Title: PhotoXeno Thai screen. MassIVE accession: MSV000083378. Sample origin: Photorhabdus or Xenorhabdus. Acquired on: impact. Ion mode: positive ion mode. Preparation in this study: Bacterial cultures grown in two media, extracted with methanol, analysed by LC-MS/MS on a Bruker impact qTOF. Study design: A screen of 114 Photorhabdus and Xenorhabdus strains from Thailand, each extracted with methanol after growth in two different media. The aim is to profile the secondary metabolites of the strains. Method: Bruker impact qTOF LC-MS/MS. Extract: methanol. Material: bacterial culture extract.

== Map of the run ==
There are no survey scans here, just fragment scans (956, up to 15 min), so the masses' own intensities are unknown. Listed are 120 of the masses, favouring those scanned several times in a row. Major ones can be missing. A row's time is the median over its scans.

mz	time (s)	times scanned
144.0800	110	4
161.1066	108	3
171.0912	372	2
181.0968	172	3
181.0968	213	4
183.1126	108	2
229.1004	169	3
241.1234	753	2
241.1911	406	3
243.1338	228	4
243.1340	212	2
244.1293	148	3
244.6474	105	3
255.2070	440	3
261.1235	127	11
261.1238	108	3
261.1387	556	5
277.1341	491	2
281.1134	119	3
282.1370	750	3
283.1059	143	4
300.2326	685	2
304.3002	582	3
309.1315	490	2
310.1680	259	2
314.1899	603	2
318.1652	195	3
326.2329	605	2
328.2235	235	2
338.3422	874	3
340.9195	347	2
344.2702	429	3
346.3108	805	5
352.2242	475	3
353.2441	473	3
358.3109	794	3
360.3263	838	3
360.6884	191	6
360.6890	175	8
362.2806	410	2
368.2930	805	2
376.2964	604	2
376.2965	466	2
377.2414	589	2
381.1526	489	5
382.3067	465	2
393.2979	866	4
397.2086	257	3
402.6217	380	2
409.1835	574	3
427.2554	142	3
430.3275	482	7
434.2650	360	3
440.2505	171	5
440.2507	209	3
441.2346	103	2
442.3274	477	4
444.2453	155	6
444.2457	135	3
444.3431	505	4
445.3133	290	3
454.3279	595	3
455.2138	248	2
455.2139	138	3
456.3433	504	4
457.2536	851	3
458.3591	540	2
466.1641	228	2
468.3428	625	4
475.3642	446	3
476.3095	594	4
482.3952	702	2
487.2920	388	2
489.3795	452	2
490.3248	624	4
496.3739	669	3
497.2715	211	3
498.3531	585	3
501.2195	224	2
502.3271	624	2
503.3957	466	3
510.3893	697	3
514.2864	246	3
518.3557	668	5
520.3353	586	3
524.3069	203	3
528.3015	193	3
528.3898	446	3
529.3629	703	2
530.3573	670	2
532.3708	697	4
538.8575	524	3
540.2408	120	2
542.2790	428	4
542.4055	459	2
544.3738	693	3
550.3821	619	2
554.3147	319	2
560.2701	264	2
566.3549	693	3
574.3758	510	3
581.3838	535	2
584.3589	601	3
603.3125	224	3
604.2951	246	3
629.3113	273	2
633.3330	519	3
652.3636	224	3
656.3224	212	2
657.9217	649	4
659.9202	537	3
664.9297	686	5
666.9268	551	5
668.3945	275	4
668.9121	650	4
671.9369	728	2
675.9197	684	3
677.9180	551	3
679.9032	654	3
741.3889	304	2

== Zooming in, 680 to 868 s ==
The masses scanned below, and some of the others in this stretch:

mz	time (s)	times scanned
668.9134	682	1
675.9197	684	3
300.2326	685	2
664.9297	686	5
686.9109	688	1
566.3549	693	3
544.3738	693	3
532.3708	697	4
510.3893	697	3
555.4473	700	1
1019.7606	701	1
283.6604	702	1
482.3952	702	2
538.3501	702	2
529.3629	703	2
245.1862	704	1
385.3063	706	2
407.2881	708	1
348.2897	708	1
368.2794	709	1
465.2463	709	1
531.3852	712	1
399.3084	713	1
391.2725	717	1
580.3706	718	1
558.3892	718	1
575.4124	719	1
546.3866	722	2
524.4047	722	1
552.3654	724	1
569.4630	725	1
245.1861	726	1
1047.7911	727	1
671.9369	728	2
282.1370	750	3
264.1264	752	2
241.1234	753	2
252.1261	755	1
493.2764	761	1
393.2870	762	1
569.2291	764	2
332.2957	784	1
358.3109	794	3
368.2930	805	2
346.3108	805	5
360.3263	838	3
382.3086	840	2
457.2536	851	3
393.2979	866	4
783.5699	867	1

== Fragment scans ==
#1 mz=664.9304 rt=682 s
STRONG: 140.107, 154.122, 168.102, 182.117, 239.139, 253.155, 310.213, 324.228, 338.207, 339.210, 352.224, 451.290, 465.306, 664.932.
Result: Low-mass fragments fit 154.122 C9H16NO+, 140.107 C8H14NO+.

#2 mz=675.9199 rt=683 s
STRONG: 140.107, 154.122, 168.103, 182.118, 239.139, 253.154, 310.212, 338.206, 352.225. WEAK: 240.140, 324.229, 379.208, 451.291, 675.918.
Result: Low-mass fragments fit 154.122 C9H16NO+, 140.107 C8H14NO+.

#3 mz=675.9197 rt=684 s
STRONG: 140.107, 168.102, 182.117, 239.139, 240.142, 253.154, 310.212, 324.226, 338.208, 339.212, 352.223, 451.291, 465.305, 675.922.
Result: Low-mass fragments fit 140.107 C8H14NO+.

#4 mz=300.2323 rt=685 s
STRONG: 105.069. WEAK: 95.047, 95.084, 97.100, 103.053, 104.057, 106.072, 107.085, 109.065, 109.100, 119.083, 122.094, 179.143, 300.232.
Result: The ion is C20H30NO+. Estimated probability 1.00.
Fragment ions:
  m/z 300.232 precursor
  m/z 105.069 C8H9+
  m/z 103.053 C8H7+
  m/z 95.084 C7H11+
  m/z 95.047 C6H7O+

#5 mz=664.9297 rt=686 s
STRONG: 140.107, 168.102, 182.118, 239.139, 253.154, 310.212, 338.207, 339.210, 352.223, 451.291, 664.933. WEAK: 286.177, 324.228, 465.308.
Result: Low-mass fragments fit 140.107 C8H14NO+.

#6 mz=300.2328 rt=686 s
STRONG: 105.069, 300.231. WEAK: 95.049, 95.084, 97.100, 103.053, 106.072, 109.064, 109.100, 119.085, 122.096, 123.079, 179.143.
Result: The ion is C20H30NO+. Estimated probability 1.00.
Fragment ions:
  m/z 300.231 precursor
  m/z 179.143 C12H19O+
  m/z 105.069 C8H9+
  m/z 103.053 C8H7+
  m/z 97.100 C7H13+
  m/z 95.084 C7H11+
  m/z 95.049 C6H7O+

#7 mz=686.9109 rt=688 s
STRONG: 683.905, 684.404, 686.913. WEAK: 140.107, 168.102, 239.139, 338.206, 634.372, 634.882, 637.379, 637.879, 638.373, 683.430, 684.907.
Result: Low-mass fragments fit 168.102 C9H14NO2+, 140.107 C8H14NO+.

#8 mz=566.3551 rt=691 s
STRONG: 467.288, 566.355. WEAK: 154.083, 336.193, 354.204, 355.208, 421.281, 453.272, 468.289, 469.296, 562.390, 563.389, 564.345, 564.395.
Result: C31H49N3NaO5+; most likely C31H49N3O5 as [M+Na]+. No structure assigned. Estimated probability 0.89. Likely class: Peptidomimetics. This ion alone may not settle the call.
Fragment ions:
  m/z 566.355 precursor
  m/z 154.083 C6H13NNaO2+

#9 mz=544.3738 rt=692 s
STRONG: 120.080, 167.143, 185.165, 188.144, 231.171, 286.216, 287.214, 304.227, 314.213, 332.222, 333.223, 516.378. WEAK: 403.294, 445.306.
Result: Elutes with scan 8, and the two masses fit one molecule, C31H49N3O5, as [M+Na]+ there and [M+H]+ here. The ion is then C31H50N3O5+.
Fragment ions:
  m/z 516.378 C30H50N3O4+ (loss of CO)
  m/z 445.306 C29H39N3O+•
  m/z 332.222 C20H30NO3+
  m/z 304.227 C19H30NO2+
  m/z 286.216 C19H28NO+
  m/z 167.143 C11H19O+
  m/z 120.080 C8H10N+

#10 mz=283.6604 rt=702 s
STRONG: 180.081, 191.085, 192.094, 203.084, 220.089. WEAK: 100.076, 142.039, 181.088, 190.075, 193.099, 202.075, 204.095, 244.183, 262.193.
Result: Unknown.

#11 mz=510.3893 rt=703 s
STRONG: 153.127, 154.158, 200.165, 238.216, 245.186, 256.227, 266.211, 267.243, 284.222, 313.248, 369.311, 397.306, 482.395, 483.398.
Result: The ion is C28H52N3O5+. Estimated probability 1.00. Likely class: Peptidomimetics.
Fragment ions:
  m/z 482.395 C27H52N3O4+ (loss of CO)
  m/z 313.248 C17H33N2O3+
  m/z 284.222 C16H30NO3+
  m/z 267.243 C16H31N2O+
  m/z 266.211 C16H28NO2+
  m/z 256.227 C15H30NO2+
  m/z 245.186 C12H25N2O3+
  m/z 238.216 C15H28NO+
  m/z 200.165 C11H22NO2+
  m/z 154.158 C10H20N+
  m/z 153.127 C10H17O+

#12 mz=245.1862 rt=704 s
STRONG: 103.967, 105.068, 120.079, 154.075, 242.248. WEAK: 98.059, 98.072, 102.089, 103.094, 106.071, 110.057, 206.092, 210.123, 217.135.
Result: Not annotated.

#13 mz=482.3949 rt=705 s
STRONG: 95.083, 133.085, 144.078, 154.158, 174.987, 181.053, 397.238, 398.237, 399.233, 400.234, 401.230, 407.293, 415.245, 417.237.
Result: Best ion formula, uncertain: C27H52N3O4+. This scan alone may not settle the call. Some main peaks are unassigned, so the spectrum may be mixed.

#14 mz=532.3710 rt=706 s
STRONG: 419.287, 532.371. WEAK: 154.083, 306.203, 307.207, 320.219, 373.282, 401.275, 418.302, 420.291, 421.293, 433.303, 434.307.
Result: Best ion formula, uncertain: C28H51N3NaO5+. Estimated probability 0.60.
Fragment ions:
  m/z 532.371 precursor
  m/z 154.083 C6H13NNaO2+

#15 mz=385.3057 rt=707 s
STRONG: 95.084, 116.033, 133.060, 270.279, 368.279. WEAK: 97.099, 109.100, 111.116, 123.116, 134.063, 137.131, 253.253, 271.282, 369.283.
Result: C21H41N2O4+; most likely C21H40N2O4 as [M+H]+. No structure assigned. Estimated probability 1.00. Likely class: Carboxylic acids and derivatives.
Fragment ions:
  m/z 368.279 C21H38NO4+ (loss of NH3)
  m/z 270.279 C17H36NO+
  m/z 253.253 C17H33O+
  m/z 137.131 C10H17+
  m/z 133.060 C4H9N2O3+
  m/z 123.116 C9H15+
  m/z 116.033 C4H6NO3+
  m/z 111.116 C8H15+
  m/z 109.100 C8H13+
  m/z 97.099 C7H13+
  m/z 95.084 C7H11+

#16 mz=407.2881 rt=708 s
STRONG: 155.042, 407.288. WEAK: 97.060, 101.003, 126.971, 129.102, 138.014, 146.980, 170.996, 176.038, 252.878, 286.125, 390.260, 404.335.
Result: Elutes with scan 15, and together they fit one molecule, C21H40N2O4, as [M+H]+ there and [M+Na]+ here. That would make the ion C21H40N2NaO4+.
Fragment ions:
  m/z 407.288 precursor
  m/z 390.260 C21H37NNaO4+ (loss of NH3)
  m/z 155.042 C4H8N2NaO3+

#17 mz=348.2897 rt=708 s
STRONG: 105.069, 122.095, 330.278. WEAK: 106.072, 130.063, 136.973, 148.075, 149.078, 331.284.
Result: Neutral formula C22H37NO2 ([M+H]+); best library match 3-hydroxytetradecanoyl phenethylamine, SMILES CCCCCCCCCCCC(O)CC(=O)NCCc1ccccc1. Branching and double-bond position are not determined by this spectrum.
Fragment ions:
  m/z 330.278 C22H36NO+ (loss of H2O)
  m/z 148.075 C9H10NO+
  m/z 130.063 C9H8N+
  m/z 122.095 C8H12N+
  m/z 105.069 C8H9+

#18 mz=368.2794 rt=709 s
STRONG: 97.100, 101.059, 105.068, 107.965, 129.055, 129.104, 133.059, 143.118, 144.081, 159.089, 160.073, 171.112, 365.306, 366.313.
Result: Comes out with scan 15, and together they fit one molecule, C21H40N2O4, as [M+H]+ there and [M+H-NH3]+ here. The ion is then C21H38NO4+.

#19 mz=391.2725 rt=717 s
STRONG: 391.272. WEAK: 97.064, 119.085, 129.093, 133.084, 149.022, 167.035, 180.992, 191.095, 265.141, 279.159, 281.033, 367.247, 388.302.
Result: Low-mass fragments fit 119.085 C9H11+.

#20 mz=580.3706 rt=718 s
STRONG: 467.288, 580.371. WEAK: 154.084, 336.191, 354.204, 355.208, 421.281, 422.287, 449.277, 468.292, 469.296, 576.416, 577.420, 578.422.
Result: C32H51N3NaO5+; most likely C32H51N3O5 as [M+Na]+. No structure assigned. Estimated probability 0.93. Likely class: Peptidomimetics. This ion alone may not settle the call.
Fragment ions:
  m/z 580.371 precursor
  m/z 154.084 C6H13NNaO2+

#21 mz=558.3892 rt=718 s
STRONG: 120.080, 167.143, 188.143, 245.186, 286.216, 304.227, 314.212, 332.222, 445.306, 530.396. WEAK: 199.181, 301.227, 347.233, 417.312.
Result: Comes out with scan 20, and together they fit one molecule, C32H51N3O5, as [M+Na]+ there and [M+H]+ here. That would make the ion C32H52N3O5+.
Fragment ions:
  m/z 417.312 C30H41O+
  m/z 347.233 C20H31N2O3+
  m/z 304.227 C19H30NO2+
  m/z 301.227 C19H29N2O+
  m/z 286.216 C19H28NO+
  m/z 245.186 C12H25N2O3+
  m/z 188.143 C13H18N+
  m/z 167.143 C11H19O+
  m/z 120.080 C8H10N+

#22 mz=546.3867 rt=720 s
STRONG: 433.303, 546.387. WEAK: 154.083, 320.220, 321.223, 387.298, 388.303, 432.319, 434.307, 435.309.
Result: Best ion formula, uncertain: C29H53N3NaO5+. Estimated probability 0.70. Likely class: Carboxylic acids and derivatives.
Fragment ions:
  m/z 546.387 precursor
  m/z 154.083 C6H13NNaO2+

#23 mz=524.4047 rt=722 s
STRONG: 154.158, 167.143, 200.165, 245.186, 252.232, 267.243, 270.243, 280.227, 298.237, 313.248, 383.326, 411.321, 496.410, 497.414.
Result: [M+H]+, C29H53N3O5, C1(=O)OC(CCCCCCCC)CC(=O)NC(CC(C)C)C(=O)NC(CC(C)C)C(=O)NC1CC(C)C, Xefoampeptide E [level 2] A positional isomer or stereoisomer could give the same spectrum. Compound class: Peptidomimetics.
Fragment ions:
  m/z 496.410 C28H54N3O4+ (loss of CO)
  m/z 313.248 C17H33N2O3+
  m/z 298.237 C17H32NO3+
  m/z 280.227 C17H30NO2+
  m/z 270.243 C16H32NO2+
  m/z 267.243 C16H31N2O+
  m/z 252.232 C16H30NO+
  m/z 245.186 C12H25N2O3+
  m/z 200.165 C11H22NO2+
  m/z 167.143 C11H19O+
  m/z 154.158 C10H20N+

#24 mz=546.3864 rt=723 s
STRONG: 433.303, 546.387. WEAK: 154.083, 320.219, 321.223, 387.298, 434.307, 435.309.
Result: Appears at about the same time as scan 23, and together they fit one molecule, C29H53N3O5, as [M+H]+ there and [M+Na]+ here. The ion is then C29H53N3NaO5+.
Fragment ions:
  m/z 546.387 precursor
  m/z 154.083 C6H13NNaO2+

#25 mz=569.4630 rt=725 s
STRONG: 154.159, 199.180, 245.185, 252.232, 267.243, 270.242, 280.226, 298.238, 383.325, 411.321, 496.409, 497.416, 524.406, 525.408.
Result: Low-mass fragments fit 154.159 C10H20N+.

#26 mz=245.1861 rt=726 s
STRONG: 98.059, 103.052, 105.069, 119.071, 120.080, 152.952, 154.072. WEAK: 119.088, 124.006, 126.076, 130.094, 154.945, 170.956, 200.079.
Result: Best ion formula, uncertain: C12H25N2O3+. Estimated probability 0.66.
Fragment ions:
  m/z 120.080 C8H10N+
  m/z 105.069 C8H9+
  m/z 103.052 C8H7+
  m/z 98.059 C5H8NO+

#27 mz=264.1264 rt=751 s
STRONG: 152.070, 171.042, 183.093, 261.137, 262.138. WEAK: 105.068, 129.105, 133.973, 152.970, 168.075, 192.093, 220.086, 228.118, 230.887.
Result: No annotation.

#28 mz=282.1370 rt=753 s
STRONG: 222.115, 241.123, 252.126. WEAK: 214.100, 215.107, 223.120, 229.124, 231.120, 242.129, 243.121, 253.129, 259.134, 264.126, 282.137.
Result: Neutral losses: CH2O to 252.126, C2H4O2 to 222.115. Candidate ion formulas, none certain: C14H21ClN3O+, score 0.39; C11H24NO5S+, score 0.12.

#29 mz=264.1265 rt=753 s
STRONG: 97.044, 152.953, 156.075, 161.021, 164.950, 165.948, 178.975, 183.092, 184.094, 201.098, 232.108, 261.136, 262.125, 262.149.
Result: Not annotated.

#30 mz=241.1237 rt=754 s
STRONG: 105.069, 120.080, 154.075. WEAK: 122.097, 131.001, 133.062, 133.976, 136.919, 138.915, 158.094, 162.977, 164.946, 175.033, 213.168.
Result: Low-mass fragments fit 105.069 C8H9+.

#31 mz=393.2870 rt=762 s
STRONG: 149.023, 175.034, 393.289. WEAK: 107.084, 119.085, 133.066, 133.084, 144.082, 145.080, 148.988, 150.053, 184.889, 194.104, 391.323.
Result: Low-mass fragments fit 119.085 C9H11+.

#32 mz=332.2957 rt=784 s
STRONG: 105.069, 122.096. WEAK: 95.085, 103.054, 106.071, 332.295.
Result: C22H38NO+; most likely C22H37NO as [M+H]+. No structure assigned. Estimated probability 1.00. Likely class: Fatty Acyls.
Fragment ions:
  m/z 332.295 precursor
  m/z 122.096 C8H12N+
  m/z 105.069 C8H9+
  m/z 103.054 C8H7+

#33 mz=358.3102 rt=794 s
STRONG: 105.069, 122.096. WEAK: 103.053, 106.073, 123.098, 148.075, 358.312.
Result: C24H40NO+; most likely C24H39NO as [M+H]+. No structure assigned. Estimated probability 0.82.
Fragment ions:
  m/z 358.312 precursor
  m/z 122.096 C8H12N+
  m/z 105.069 C8H9+

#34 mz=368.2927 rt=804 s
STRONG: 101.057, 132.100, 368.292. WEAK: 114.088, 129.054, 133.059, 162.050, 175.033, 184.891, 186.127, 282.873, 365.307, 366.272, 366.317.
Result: The ion is C23H39NNaO+. This ion alone may not settle the call.

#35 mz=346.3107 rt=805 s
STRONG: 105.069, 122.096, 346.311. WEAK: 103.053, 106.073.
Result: C23H40NO+; most likely C23H39NO as [M+H]+. No structure assigned. Estimated probability 1.00. Likely class: Fatty Acyls.
Fragment ions:
  m/z 346.311 precursor
  m/z 122.096 C8H12N+
  m/z 105.069 C8H9+
Possible structures for C23H39NO [M+H]+ (probability):
  N-(2-phenylethyl)pentadecanamide, CCCCCCCCCCCCCCC(=O)NCCc1ccccc1, p=0.05
  not listed, p=0.95

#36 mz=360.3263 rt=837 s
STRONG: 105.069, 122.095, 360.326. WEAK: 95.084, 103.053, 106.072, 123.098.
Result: [M+H]+ of C24H41NO; probably C16 0 N-Acyl 2-phenylethylamine, CCCCCCCCCCCCCCCC(=O)NCCc1ccccc1 or a near isomer. Estimated probability 0.80. Likely class: Fatty Acyls.
Fragment ions:
  m/z 360.326 precursor
  m/z 122.095 C8H12N+
  m/z 105.069 C8H9+
  m/z 103.053 C8H7+

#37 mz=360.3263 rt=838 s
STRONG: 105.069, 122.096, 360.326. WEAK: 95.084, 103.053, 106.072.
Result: [M+H]+ of C24H41NO; probably C16 0 N-Acyl 2-phenylethylamine, CCCCCCCCCCCCCCCC(=O)NCCc1ccccc1 or a near isomer. Estimated probability 0.80. Likely class: Fatty Acyls.
Fragment ions:
  m/z 360.326 precursor
  m/z 122.096 C8H12N+
  m/z 105.069 C8H9+

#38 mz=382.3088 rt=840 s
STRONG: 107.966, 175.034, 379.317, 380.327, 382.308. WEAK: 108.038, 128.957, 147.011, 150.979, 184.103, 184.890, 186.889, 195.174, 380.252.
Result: Appears at about the same time as scan 36, and the two masses fit one molecule, C24H41NO, as [M+H]+ there and [M+Na]+ here. So this ion is probably C24H41NNaO+.

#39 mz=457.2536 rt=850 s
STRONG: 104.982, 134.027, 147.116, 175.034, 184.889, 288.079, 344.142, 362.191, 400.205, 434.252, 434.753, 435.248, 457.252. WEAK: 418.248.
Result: Low-mass fragments fit 147.116 C11H15+.

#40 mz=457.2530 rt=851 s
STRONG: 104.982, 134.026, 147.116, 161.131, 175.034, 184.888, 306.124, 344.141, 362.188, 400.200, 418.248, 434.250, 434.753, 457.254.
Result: Low-mass fragments fit 161.131 C12H17+, 147.116 C11H15+.

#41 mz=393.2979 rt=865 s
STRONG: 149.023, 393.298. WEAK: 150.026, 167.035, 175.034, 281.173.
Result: C22H42NaO4+; most likely C22H42O4 as [M+Na]+. No structure assigned.

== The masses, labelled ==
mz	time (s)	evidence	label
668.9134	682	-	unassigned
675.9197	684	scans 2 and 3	unassigned
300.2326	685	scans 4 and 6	C20H30NO+
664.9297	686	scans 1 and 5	unassigned
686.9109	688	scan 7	unassigned
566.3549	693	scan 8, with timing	probably [M+Na]+ of the molecule that gives 544.3738 (C31H49N3O5)
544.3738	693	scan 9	probably C31H49N3O5 [M+H]+
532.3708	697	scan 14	tentatively C28H51N3NaO5+
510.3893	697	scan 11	C28H52N3O5+
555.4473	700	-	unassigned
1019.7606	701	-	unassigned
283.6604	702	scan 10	unassigned
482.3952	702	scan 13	tentatively C27H52N3O4+ (the spectrum may be mixed)
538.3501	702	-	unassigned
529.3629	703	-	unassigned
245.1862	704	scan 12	unassigned
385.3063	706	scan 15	probably C21H40N2O4 [M+H]+
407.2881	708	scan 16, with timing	probably [M+Na]+ of the molecule that gives 385.3063 (C21H40N2O4)
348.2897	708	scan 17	putatively 3-hydroxytetradecanoyl phenethylamine or an isomer, C22H37NO2 [M+H]+
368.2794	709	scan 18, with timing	probably [M+H-NH3]+ of the molecule that gives 385.3063 (C21H40N2O4)
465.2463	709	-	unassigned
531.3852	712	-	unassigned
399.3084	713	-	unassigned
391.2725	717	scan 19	unassigned
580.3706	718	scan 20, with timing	probably [M+Na]+ of the molecule that gives 558.3892 (C32H51N3O5)
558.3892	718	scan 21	probably C32H51N3O5 [M+H]+
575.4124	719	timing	probably [M+NH4]+ of the molecule that gives 558.3892 (C32H51N3O5)
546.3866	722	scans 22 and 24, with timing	probably [M+Na]+ of the molecule that gives 524.4047 (putatively Xefoampeptide E or an isomer)
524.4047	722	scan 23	putatively Xefoampeptide E or an isomer, C29H53N3O5 [M+H]+
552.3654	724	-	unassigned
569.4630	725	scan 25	unassigned
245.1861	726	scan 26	tentatively C12H25N2O3+
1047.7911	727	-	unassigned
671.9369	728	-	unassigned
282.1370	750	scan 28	unassigned
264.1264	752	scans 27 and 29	unassigned
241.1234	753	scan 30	unassigned
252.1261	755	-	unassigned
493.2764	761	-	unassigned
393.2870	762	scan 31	unassigned
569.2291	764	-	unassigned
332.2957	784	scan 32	probably C22H37NO [M+H]+
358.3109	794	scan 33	probably C24H39NO [M+H]+
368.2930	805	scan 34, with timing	probably [M+Na]+ of the molecule that gives 346.3108 (C23H39NO)
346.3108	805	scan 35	probably C23H39NO [M+H]+
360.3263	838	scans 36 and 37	likely C16 0 N-Acyl 2-phenylethylamine or an isomer, C24H41NO [M+H]+
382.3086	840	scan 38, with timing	probably [M+Na]+ of the molecule that gives 360.3263 (likely C16 0 N-Acyl 2-phenylethylamine or an isomer)
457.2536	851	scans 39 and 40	unassigned
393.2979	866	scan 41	probably C22H42O4 [M+Na]+
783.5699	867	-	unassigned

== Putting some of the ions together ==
- At 693 s, 2 masses probably come from one molecule, C31H49N3O5: 544.3738 [M+H]+ and 566.3549 [M+Na]+.
- At 706 s, 3 masses probably come from one molecule, C21H40N2O4: 385.3063 [M+H]+, 407.2881 [M+Na]+ and 368.2794 [M+H-NH3]+.
- At 718 s, 3 masses probably come from one molecule, C32H51N3O5: 558.3892 [M+H]+, 580.3706 [M+Na]+ and 575.4124 [M+NH4]+.
- At 722 s, 2 masses probably come from one molecule, putatively Xefoampeptide E or an isomer (C29H53N3O5): 524.4047 [M+H]+ and 546.3866 [M+Na]+.
- At 805 s, 2 masses probably come from one molecule, C23H39NO: 346.3108 [M+H]+ and 368.2930 [M+Na]+.
- At 838 s, 2 masses probably come from one molecule, likely C16 0 N-Acyl 2-phenylethylamine or an isomer (C24H41NO): 360.3263 [M+H]+ and 382.3086 [M+Na]+.